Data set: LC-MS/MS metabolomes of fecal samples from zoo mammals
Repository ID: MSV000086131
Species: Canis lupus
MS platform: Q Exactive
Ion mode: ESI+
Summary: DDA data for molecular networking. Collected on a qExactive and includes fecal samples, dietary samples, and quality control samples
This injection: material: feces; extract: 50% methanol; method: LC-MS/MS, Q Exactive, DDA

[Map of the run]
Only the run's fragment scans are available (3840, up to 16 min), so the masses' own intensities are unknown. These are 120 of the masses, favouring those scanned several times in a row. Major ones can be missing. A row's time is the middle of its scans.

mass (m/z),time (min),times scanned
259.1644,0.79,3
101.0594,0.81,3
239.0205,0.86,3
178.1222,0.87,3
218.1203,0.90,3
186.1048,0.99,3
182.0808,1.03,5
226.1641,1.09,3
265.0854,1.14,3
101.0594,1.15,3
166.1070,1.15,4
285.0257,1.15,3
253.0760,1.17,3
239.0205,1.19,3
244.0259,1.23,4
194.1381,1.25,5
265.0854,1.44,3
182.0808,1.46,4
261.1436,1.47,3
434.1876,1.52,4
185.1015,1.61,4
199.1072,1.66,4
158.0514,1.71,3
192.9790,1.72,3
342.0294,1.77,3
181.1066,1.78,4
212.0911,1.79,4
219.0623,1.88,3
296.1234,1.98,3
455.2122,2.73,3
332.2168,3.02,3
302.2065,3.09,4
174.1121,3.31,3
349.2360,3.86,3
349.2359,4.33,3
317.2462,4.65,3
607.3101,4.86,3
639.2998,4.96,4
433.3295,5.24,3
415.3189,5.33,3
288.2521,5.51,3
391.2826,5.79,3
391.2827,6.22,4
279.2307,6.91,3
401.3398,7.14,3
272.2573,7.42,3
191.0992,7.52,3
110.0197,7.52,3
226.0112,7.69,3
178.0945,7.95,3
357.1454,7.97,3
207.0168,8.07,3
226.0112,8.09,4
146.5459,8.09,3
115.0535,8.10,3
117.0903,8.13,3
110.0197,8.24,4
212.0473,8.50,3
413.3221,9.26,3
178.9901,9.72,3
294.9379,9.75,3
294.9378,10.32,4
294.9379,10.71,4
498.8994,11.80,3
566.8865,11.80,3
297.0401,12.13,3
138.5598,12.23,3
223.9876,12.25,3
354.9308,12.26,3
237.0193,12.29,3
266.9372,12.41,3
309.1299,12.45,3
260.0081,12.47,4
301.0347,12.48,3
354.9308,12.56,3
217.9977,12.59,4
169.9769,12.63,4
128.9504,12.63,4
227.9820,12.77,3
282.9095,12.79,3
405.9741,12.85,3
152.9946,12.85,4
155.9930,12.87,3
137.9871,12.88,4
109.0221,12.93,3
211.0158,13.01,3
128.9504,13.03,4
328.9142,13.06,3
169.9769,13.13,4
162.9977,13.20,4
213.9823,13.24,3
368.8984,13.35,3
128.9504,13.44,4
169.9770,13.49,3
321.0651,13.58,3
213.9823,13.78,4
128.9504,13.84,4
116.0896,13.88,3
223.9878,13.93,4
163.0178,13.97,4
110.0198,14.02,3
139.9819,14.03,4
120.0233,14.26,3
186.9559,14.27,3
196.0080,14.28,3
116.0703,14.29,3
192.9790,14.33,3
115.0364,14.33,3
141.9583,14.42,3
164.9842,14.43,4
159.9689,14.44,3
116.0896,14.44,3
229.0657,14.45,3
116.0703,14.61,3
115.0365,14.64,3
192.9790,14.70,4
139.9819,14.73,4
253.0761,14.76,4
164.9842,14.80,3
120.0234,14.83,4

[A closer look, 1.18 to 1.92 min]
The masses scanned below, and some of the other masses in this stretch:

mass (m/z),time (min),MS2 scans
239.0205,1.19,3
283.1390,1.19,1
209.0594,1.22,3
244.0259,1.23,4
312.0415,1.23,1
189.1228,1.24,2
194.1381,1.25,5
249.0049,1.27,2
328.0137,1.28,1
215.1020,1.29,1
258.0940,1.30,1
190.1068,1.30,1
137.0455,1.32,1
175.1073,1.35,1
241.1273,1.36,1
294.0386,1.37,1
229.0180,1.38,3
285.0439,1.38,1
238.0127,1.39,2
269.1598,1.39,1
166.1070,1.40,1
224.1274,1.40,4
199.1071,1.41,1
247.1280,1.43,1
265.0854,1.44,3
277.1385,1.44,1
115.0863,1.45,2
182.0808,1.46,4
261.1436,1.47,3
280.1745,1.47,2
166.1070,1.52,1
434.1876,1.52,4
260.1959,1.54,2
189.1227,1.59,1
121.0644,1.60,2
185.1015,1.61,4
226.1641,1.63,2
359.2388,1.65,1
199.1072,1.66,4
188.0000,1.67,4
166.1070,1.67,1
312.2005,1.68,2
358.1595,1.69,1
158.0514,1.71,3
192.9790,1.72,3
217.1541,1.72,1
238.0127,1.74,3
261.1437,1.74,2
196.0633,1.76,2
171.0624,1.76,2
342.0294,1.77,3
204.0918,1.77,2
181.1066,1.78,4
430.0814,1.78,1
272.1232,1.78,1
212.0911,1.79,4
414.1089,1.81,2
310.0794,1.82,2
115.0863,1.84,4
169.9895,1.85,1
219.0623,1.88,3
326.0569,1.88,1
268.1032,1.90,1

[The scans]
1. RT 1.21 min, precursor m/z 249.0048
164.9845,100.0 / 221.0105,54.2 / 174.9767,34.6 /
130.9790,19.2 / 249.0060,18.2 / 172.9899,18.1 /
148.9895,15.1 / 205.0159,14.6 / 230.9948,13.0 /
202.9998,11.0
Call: Precursor loses H2O to 230.9948, CO to 221.0105, CO2 to 205.0159, CH2O2 to 202.9998.

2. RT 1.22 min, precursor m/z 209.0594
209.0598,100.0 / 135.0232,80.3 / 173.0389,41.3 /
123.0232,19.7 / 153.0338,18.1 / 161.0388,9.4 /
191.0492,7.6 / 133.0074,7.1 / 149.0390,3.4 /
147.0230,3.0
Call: Precursor loses 2 H2O to 173.0389. Candidate ion formulas, none certain: C14H9O2+, score 0.88.

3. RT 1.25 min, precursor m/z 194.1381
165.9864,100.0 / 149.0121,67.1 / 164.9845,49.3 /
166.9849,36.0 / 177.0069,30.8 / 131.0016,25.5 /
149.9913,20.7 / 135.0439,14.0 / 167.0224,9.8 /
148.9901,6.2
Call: Best ion formula, uncertain: C8H20NO4+. This ion alone may not settle the call. Some main peaks are unassigned, so the spectrum may be mixed.

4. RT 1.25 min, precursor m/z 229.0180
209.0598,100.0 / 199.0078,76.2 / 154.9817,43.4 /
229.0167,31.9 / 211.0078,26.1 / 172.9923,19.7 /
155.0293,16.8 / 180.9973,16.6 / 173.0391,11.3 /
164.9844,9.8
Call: Precursor loses H2O to 211.0078, CH2O to 199.0078.

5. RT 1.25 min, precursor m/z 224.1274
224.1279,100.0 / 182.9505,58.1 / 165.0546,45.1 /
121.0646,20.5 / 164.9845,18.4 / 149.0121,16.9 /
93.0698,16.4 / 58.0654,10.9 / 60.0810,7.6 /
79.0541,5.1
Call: The ion is C12H18NO3+. This scan alone may not settle the call. Estimated probability 0.98.
Peak assignments:
- 58.0654: C3H8N+
- 60.0810: C3H10N+
- 79.0541: C6H7+
- 93.0698: C7H9+
- 121.0646: C8H9O+
- 165.0546: C9H9O3+ (C3H9N lost)
- 224.1279: C12H18NO3+ precursor
Ranked candidates for C12H18NO3 [M]+:
- tyrosine betaine, C[N+](C)(C)C(Cc1ccc(O)cc1)C(=O)O: 9%
- C[N+](C)(C)CC(OC(=O)O)c1ccccc1 (in silico): 4%
- none of these: 87%

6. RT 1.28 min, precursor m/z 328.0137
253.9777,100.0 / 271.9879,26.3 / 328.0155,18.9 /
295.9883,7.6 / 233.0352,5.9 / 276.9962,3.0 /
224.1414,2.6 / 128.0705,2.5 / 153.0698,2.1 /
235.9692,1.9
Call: Candidate ion formulas, none certain: C12H11ClN3O4S+, score 0.19.

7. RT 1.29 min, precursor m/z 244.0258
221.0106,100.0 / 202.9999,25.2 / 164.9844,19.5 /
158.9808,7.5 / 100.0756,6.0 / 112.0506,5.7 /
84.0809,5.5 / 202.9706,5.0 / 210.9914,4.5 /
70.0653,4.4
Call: Not annotated.

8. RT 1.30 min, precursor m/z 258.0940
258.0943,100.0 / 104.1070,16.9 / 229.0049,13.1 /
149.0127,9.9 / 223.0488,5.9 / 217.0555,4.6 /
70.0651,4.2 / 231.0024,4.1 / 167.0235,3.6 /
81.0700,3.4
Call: The ion is C9H17NNaO6+. This ion alone may not settle the call.

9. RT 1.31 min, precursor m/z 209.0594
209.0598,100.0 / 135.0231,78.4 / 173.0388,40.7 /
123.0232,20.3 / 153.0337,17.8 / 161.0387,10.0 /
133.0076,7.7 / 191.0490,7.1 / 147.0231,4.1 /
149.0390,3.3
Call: Precursor loses 2 H2O to 173.0388. Candidate ion formulas, none certain: C14H9O2+, score 0.88.

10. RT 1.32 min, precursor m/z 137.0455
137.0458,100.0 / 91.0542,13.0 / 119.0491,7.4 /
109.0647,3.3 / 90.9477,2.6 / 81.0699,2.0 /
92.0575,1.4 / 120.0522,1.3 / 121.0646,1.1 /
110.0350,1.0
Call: The ion is C5H5N4O+.

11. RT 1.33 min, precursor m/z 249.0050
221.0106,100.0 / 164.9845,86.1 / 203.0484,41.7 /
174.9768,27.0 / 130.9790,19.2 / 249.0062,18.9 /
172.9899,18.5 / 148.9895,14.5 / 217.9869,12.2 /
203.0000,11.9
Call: Precursor loses CO to 221.0106, CH2O2 to 203.0000.

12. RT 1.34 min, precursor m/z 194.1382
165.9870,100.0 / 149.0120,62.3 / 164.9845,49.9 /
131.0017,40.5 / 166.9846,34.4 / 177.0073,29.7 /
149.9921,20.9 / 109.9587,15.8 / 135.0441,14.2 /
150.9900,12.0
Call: Best ion formula, uncertain: C8H20NO4+. This ion alone may not settle the call. Some main peaks are unassigned, so the spectrum may be mixed.

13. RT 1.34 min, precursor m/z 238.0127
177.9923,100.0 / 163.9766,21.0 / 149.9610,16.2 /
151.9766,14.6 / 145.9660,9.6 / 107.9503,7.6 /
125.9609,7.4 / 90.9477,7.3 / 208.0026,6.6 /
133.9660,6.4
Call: Likely inorganic or metal-containing ion. Estimated probability 0.80.

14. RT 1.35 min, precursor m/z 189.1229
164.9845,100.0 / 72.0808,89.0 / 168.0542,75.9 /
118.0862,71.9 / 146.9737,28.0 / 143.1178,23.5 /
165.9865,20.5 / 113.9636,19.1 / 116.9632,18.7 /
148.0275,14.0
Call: Likely formula C8H16N2O3 ([M+H]+, ion C8H17N2O3+). Some main peaks are unassigned, so the spectrum may be mixed.

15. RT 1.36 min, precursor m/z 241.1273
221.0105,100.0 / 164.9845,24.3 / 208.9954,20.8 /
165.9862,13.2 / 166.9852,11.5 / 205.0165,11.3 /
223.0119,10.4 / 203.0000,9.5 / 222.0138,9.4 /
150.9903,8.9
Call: Likely formula C9H20O7 ([M+H]+, ion C9H21O7+). Some main peaks are unassigned, so the spectrum may be mixed.

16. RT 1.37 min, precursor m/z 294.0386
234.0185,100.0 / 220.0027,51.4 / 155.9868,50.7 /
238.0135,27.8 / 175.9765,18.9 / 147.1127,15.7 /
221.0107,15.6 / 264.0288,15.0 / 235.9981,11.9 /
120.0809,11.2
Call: Precursor loses CH2O to 264.0288, C2H4O2 to 234.0185.

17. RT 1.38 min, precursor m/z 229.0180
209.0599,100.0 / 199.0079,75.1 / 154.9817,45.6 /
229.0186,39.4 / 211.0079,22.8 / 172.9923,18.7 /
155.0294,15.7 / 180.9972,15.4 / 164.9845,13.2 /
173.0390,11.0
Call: Precursor loses H2O to 211.0079, CH2O to 199.0079.

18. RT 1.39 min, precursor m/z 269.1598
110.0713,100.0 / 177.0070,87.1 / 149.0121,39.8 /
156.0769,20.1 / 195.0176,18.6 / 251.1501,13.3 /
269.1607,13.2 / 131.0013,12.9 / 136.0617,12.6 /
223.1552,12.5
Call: Tentatively Histidinyl-Isoleucine, CCC(C)C(NC(=O)C(N)Cc1c[nH]cn1)C(=O)O or a related isomer (C12H20N4O3, [M+H]+).

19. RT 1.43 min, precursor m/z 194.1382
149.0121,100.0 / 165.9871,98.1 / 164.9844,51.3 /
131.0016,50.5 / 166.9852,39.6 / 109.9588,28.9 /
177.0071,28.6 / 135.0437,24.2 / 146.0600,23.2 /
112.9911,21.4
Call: Best ion formula, uncertain: C8H20NO4+. This ion alone may not settle the call. Some main peaks are unassigned, so the spectrum may be mixed.

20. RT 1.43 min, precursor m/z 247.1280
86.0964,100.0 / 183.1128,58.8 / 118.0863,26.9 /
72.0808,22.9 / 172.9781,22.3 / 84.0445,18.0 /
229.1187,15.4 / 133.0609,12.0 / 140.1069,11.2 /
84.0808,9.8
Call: Likely formula C10H18N2O5 ([M+H]+, ion C10H19N2O5+). Estimated probability 0.94.
Peak assignments:
- 72.0808: C4H10N+
- 84.0445: C4H6NO+
- 84.0808: C5H10N+
- 86.0964: C5H12N+
- 118.0863: C5H12NO2+
- 133.0609: C4H9N2O3+
- 140.1069: C8H14NO+
- 183.1128: C9H15N2O2+ (CH2O2 + H2O lost)
- 229.1187: C10H17N2O4+ (H2O lost)
Ranked candidates for C10H18N2O5 [M+H]+:
- Ile-Asp, CCC(C)C(N)C(=O)NC(CC(=O)O)C(=O)O: 13%
- Leu-Asp, CC(C)CC(N)C(=O)NC(CC(=O)O)C(=O)O: 11%
- Asp-Ile, CCC(C)C(NC(=O)C(N)CC(=O)O)C(=O)O: 7%
- none of these: 69%

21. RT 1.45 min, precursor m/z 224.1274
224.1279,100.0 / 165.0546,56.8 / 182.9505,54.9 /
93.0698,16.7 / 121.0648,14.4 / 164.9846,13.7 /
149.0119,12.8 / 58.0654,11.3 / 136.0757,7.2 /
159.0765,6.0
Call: The ion is C12H18NO3+. This scan alone may not settle the call. Estimated probability 0.98.
Peak assignments:
- 58.0654: C3H8N+
- 93.0698: C7H9+
- 121.0648: C8H9O+
- 136.0757: C8H10NO+ (C4H8O2 lost)
- 165.0546: C9H9O3+ (C3H9N lost)
- 224.1279: C12H18NO3+ precursor
Ranked candidates for C12H18NO3 [M]+:
- tyrosine betaine, C[N+](C)(C)C(Cc1ccc(O)cc1)C(=O)O: 9%
- C[N+](C)(C)CC(OC(=O)O)c1ccccc1 (in silico): 4%
- none of these: 87%

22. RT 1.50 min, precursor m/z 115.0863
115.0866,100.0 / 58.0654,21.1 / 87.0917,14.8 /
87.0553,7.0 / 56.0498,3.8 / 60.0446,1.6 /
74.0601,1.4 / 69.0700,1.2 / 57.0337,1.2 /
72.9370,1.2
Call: [M+H]+ of C5H10N2O; best candidate, uncertain: 1,3-Dimethyl-2-imidazolidinone, CN1CCN(C)C1=O. Estimated probability 0.66.
Peak assignments:
- 56.0498: C3H6N+ (C2H5NO lost)
- 57.0337: C3H5O+ (C2H6N2 lost)
- 58.0654: C3H8N+ (C2H3NO lost)
- 60.0446: C2H6NO+ (C3H5N lost)
- 74.0601: C3H8NO+ (C2H3N lost)
- 87.0553: C3H7N2O+ (C2H4 lost)
- 87.0917: C4H11N2+ (CO lost)
- 115.0866: C5H11N2O+ precursor
Ranked candidates for C5H10N2O [M+H]+:
- 1,3-Dimethyl-2-imidazolidinone, CN1CCN(C)C1=O: 66%
- 1-methylpiperazin-2-one, CN1CCNCC1=O: 7%
- none of these: 27%

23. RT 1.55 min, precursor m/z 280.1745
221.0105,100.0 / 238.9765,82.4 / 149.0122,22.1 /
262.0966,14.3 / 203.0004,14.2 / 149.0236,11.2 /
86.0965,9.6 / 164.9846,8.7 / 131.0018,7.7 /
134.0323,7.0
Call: Fragments with one fitting formula: 86.0965 C5H12N+.

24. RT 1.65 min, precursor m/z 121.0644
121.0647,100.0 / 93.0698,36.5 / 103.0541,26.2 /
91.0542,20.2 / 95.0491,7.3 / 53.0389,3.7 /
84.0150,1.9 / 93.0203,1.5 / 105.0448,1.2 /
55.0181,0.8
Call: The ion is C8H9O+. Estimated probability 1.00.
Peak assignments:
- 53.0389: C4H5+ (C4H4O lost)
- 91.0542: C7H7+ (CH2O lost)
- 93.0698: C7H9+ (CO lost)
- 95.0491: C6H7O+ (C2H2 lost)
- 103.0541: C8H7+ (H2O lost)
- 121.0647: C8H9O+ precursor

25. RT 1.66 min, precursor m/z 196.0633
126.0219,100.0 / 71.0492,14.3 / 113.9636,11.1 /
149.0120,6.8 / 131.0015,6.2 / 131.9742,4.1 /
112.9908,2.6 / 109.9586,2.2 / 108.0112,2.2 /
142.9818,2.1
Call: Best ion formula, uncertain: C6H14NO4S+. This spectrum alone may not be enough to confirm it. Estimated probability 0.84.
Peak assignments:
- 71.0492: C4H7O+
- 126.0219: C2H8NO3S+ (C4H6O lost)
Ranked candidates for C6H13NO4S [M+H]+:
- 2-(butanoylamino)ethanesulfonic acid, CCCC(=O)NCCS(=O)(=O)O (in silico): 10%
- none of these: 90%

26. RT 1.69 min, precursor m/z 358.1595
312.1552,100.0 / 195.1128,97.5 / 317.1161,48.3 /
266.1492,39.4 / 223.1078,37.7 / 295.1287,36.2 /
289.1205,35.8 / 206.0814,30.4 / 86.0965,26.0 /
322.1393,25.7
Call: The ion is C15H24N3O7+. Estimated probability 0.97.
Peak assignments:
- 86.0965: C5H12N+
- 195.1128: C10H15N2O2+
- 206.0814: C11H12NO3+
- 223.1078: C11H15N2O3+
- 266.1492: C13H20N3O3+ (C2H4O4 lost)
- 295.1287: C14H19N2O5+ (CH5NO2 lost)
- 312.1552: C14H22N3O5+ (CH2O2 lost)
- 322.1393: C15H20N3O5+ (2 H2O lost)

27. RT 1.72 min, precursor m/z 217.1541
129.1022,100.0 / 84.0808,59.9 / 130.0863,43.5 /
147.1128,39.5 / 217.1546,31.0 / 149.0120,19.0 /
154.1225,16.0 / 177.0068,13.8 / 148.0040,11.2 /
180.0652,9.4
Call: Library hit: Lys-C4:0; C10H20N2O3; [M+H]+; C(CN)CCC(NC(=O)CCC)C(=O)O. Could also be C4:0 N-Acyl Lysine (CCCC(=O)NCCCCC(N)C(=O)O).
Peak assignments:
- 84.0808: C5H10N+
- 129.1022: C6H13N2O+ (C4H8O2 lost)
- 130.0863: C6H12NO2+ (C4H9NO lost)
- 147.1128: C6H15N2O2+ (C4H6O lost)
- 154.1225: C9H16NO+ (CH5NO2 lost)
- 217.1546: C10H21N2O3+ precursor

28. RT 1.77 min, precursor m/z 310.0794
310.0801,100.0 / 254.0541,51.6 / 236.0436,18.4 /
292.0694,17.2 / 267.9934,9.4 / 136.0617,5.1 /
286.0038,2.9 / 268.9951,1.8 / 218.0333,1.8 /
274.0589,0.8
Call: Best ion formula, uncertain: C11H17KN3O5+. This ion alone may not settle the call. Estimated probability 0.56.
Peak assignments:
- 236.0436: C8H11KN3O3+ (C3H6O2 lost)
- 254.0541: C8H13KN3O4+ (C3H4O lost)
- 292.0694: C11H15KN3O4+ (H2O lost)
- 310.0801: C11H17KN3O5+ precursor

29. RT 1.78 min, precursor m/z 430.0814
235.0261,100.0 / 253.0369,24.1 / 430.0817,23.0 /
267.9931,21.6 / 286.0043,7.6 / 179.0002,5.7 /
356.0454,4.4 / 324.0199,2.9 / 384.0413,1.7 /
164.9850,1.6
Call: Candidate ion formulas, none certain: C16H21N3O7PS+, score 0.28.

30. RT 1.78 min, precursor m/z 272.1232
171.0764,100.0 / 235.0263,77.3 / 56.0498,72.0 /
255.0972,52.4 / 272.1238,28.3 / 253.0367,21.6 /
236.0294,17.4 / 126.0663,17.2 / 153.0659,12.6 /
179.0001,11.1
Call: The ion is C11H18N3O5+. Estimated probability 0.99.
Peak assignments:
- 56.0498: C3H6N+
- 126.0663: C5H8N3O+
- 153.0659: C7H9N2O2+
- 171.0764: C7H11N2O3+
- 255.0972: C11H15N2O5+ (NH3 lost)
- 272.1238: C11H18N3O5+ precursor

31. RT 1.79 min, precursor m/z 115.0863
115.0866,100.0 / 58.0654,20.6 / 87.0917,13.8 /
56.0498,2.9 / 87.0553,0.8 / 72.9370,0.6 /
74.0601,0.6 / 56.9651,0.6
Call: [M+H]+ of C5H10N2O; best candidate, uncertain: 1,3-Dimethyl-2-imidazolidinone, CN1CCN(C)C1=O. Estimated probability 0.68.
Peak assignments:
- 56.0498: C3H6N+ (C2H5NO lost)
- 58.0654: C3H8N+ (C2H3NO lost)
- 87.0917: C4H11N2+ (CO lost)
- 115.0866: C5H11N2O+ precursor
Ranked candidates for C5H10N2O [M+H]+:
- 1,3-Dimethyl-2-imidazolidinone, CN1CCN(C)C1=O: 68%
- 1-methylpiperazin-2-one, CN1CCNCC1=O: 7%
- none of these: 25%

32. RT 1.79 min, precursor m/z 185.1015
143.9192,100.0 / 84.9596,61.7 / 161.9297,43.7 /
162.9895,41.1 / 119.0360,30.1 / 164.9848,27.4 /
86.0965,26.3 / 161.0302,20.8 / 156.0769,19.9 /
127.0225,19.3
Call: Fragments with one fitting formula: 156.0769 C6H10N3O2+, 86.0965 C5H12N+. Often a marker: 86.0965 (leucine or isoleucine immonium); isomers are possible.

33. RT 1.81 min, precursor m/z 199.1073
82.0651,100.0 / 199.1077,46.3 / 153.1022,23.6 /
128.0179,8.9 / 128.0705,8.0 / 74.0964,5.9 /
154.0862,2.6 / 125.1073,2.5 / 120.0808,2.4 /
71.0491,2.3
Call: The ion is C9H15N2O3+. Estimated probability 1.00. Likely class: Carboxylic acids and derivatives.
Peak assignments:
- 74.0964: C4H12N+
- 82.0651: C5H8N+
- 128.0705: C6H10NO2+ (C3H5NO lost)
- 153.1022: C8H13N2O+ (CH2O2 lost)
- 199.1077: C9H15N2O3+ precursor

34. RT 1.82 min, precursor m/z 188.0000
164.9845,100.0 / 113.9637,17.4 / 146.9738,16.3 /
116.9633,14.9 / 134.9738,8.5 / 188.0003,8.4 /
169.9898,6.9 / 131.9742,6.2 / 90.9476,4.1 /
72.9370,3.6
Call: Likely inorganic or metal-containing ion. Estimated probability 0.80.

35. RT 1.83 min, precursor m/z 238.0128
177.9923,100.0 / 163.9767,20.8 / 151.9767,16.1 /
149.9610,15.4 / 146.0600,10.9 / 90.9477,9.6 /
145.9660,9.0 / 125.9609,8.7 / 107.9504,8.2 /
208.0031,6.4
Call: Likely inorganic or metal-containing ion. Estimated probability 0.80.

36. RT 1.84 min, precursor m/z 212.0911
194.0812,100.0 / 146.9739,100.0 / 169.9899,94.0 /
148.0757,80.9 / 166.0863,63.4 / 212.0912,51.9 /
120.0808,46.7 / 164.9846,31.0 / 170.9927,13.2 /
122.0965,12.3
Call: Likely formula C10H13NO4 ([M+H]+, ion C10H14NO4+). Estimated probability 0.80.
Peak assignments:
- 120.0808: C8H10N+ (C2H4O4 lost)
- 122.0965: C8H12N+ (C2H2O4 lost)
- 148.0757: C9H10NO+ (CH2O2 + H2O lost)
- 166.0863: C9H12NO2+ (CH2O2 lost)
- 194.0812: C10H12NO3+ (H2O lost)
- 212.0912: C10H14NO4+ precursor

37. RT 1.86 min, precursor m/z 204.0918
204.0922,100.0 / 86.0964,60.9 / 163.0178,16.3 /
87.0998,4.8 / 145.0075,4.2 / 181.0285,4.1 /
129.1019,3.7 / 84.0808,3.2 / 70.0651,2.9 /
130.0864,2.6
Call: Fragments with one fitting formula: 129.1019 C6H13N2O+, 84.0808 C5H10N+.

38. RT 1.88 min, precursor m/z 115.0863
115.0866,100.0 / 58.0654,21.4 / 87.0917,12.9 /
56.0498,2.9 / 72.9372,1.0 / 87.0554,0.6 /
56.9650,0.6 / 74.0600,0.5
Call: [M+H]+ of C5H10N2O; best candidate, uncertain: 1,3-Dimethyl-2-imidazolidinone, CN1CCN(C)C1=O. Estimated probability 0.68.
Peak assignments:
- 56.0498: C3H6N+ (C2H5NO lost)
- 58.0654: C3H8N+ (C2H3NO lost)
- 87.0917: C4H11N2+ (CO lost)
- 115.0866: C5H11N2O+ precursor
Ranked candidates for C5H10N2O [M+H]+:
- 1,3-Dimethyl-2-imidazolidinone, CN1CCN(C)C1=O: 68%
- 1-methylpiperazin-2-one, CN1CCNCC1=O: 7%
- none of these: 25%

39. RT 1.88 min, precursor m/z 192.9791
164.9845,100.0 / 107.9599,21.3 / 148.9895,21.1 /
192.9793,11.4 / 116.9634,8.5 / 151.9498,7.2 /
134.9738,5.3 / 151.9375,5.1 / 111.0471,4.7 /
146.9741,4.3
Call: Likely inorganic or metal-containing ion. Estimated probability 0.80.

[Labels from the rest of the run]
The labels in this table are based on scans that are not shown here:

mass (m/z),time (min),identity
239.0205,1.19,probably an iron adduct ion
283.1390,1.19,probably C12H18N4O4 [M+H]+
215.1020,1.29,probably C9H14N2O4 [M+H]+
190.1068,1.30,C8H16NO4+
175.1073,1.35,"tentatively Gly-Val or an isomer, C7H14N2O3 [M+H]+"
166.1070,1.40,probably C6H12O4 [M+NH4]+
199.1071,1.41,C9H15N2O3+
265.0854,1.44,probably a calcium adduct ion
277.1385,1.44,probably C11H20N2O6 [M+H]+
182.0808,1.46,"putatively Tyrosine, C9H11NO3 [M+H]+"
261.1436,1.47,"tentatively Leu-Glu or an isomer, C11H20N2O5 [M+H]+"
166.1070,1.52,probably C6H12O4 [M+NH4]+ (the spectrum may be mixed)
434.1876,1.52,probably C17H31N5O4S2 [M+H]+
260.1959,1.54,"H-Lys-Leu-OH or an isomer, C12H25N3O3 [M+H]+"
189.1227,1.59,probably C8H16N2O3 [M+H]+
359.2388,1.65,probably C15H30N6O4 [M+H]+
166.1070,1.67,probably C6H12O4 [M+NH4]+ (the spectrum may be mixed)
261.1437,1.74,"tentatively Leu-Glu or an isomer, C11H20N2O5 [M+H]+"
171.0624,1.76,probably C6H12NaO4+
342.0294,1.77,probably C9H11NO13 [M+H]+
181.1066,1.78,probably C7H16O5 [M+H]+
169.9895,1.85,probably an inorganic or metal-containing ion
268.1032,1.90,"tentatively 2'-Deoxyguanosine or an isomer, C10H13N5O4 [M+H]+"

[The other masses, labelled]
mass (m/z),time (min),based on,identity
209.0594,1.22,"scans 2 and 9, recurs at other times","unassigned (perhaps background, or a peak's tail)"
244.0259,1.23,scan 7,unassigned
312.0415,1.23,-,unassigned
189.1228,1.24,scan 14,probably C8H16N2O3 [M+H]+ (the spectrum may be mixed)
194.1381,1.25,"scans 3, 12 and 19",tentatively C8H20NO4+ (the spectrum may be mixed)
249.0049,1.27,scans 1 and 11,unassigned
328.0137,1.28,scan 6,unassigned
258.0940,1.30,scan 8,probably C9H17NNaO6+
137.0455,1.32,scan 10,probably C5H5N4O+
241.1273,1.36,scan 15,probably C9H20O7 [M+H]+ (the spectrum may be mixed)
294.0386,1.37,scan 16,unassigned
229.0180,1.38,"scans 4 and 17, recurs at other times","unassigned (perhaps background, or a peak's tail)"
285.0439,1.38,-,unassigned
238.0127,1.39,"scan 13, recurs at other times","probably an inorganic or metal-containing ion (perhaps background, or a peak's tail)"
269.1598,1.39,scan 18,"tentatively Histidinyl-Isoleucine or an isomer, C12H20N4O3 [M+H]+"
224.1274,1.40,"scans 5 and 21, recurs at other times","probably C12H18NO3+ (perhaps background, or a peak's tail)"
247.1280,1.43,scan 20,probably C10H18N2O5 [M+H]+
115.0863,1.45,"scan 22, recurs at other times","tentatively 1,3-Dimethyl-2-imidazolidinone, C5H10N2O [M+H]+ (perhaps background, or a peak's tail)"
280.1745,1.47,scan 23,unassigned
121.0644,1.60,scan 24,C8H9O+
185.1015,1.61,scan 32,unassigned
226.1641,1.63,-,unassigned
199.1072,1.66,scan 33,C9H15N2O3+
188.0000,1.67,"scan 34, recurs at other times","probably an inorganic or metal-containing ion (perhaps background, or a peak's tail)"
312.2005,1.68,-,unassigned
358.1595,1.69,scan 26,C15H24N3O7+
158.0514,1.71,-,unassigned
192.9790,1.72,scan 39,probably an inorganic or metal-containing ion
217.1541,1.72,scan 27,"putatively Lys-C4:0 or an isomer, C10H20N2O3 [M+H]+"
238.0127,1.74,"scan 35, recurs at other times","probably an inorganic or metal-containing ion (perhaps background, or a peak's tail)"
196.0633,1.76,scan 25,tentatively C6H14NO4S+
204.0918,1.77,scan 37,unassigned
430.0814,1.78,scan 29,unassigned
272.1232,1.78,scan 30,C11H18N3O5+
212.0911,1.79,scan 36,probably C10H13NO4 [M+H]+
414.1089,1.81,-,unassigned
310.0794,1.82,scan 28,tentatively C11H17KN3O5+
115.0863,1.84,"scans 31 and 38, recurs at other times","tentatively 1,3-Dimethyl-2-imidazolidinone, C5H10N2O [M+H]+ (perhaps background, or a peak's tail)"
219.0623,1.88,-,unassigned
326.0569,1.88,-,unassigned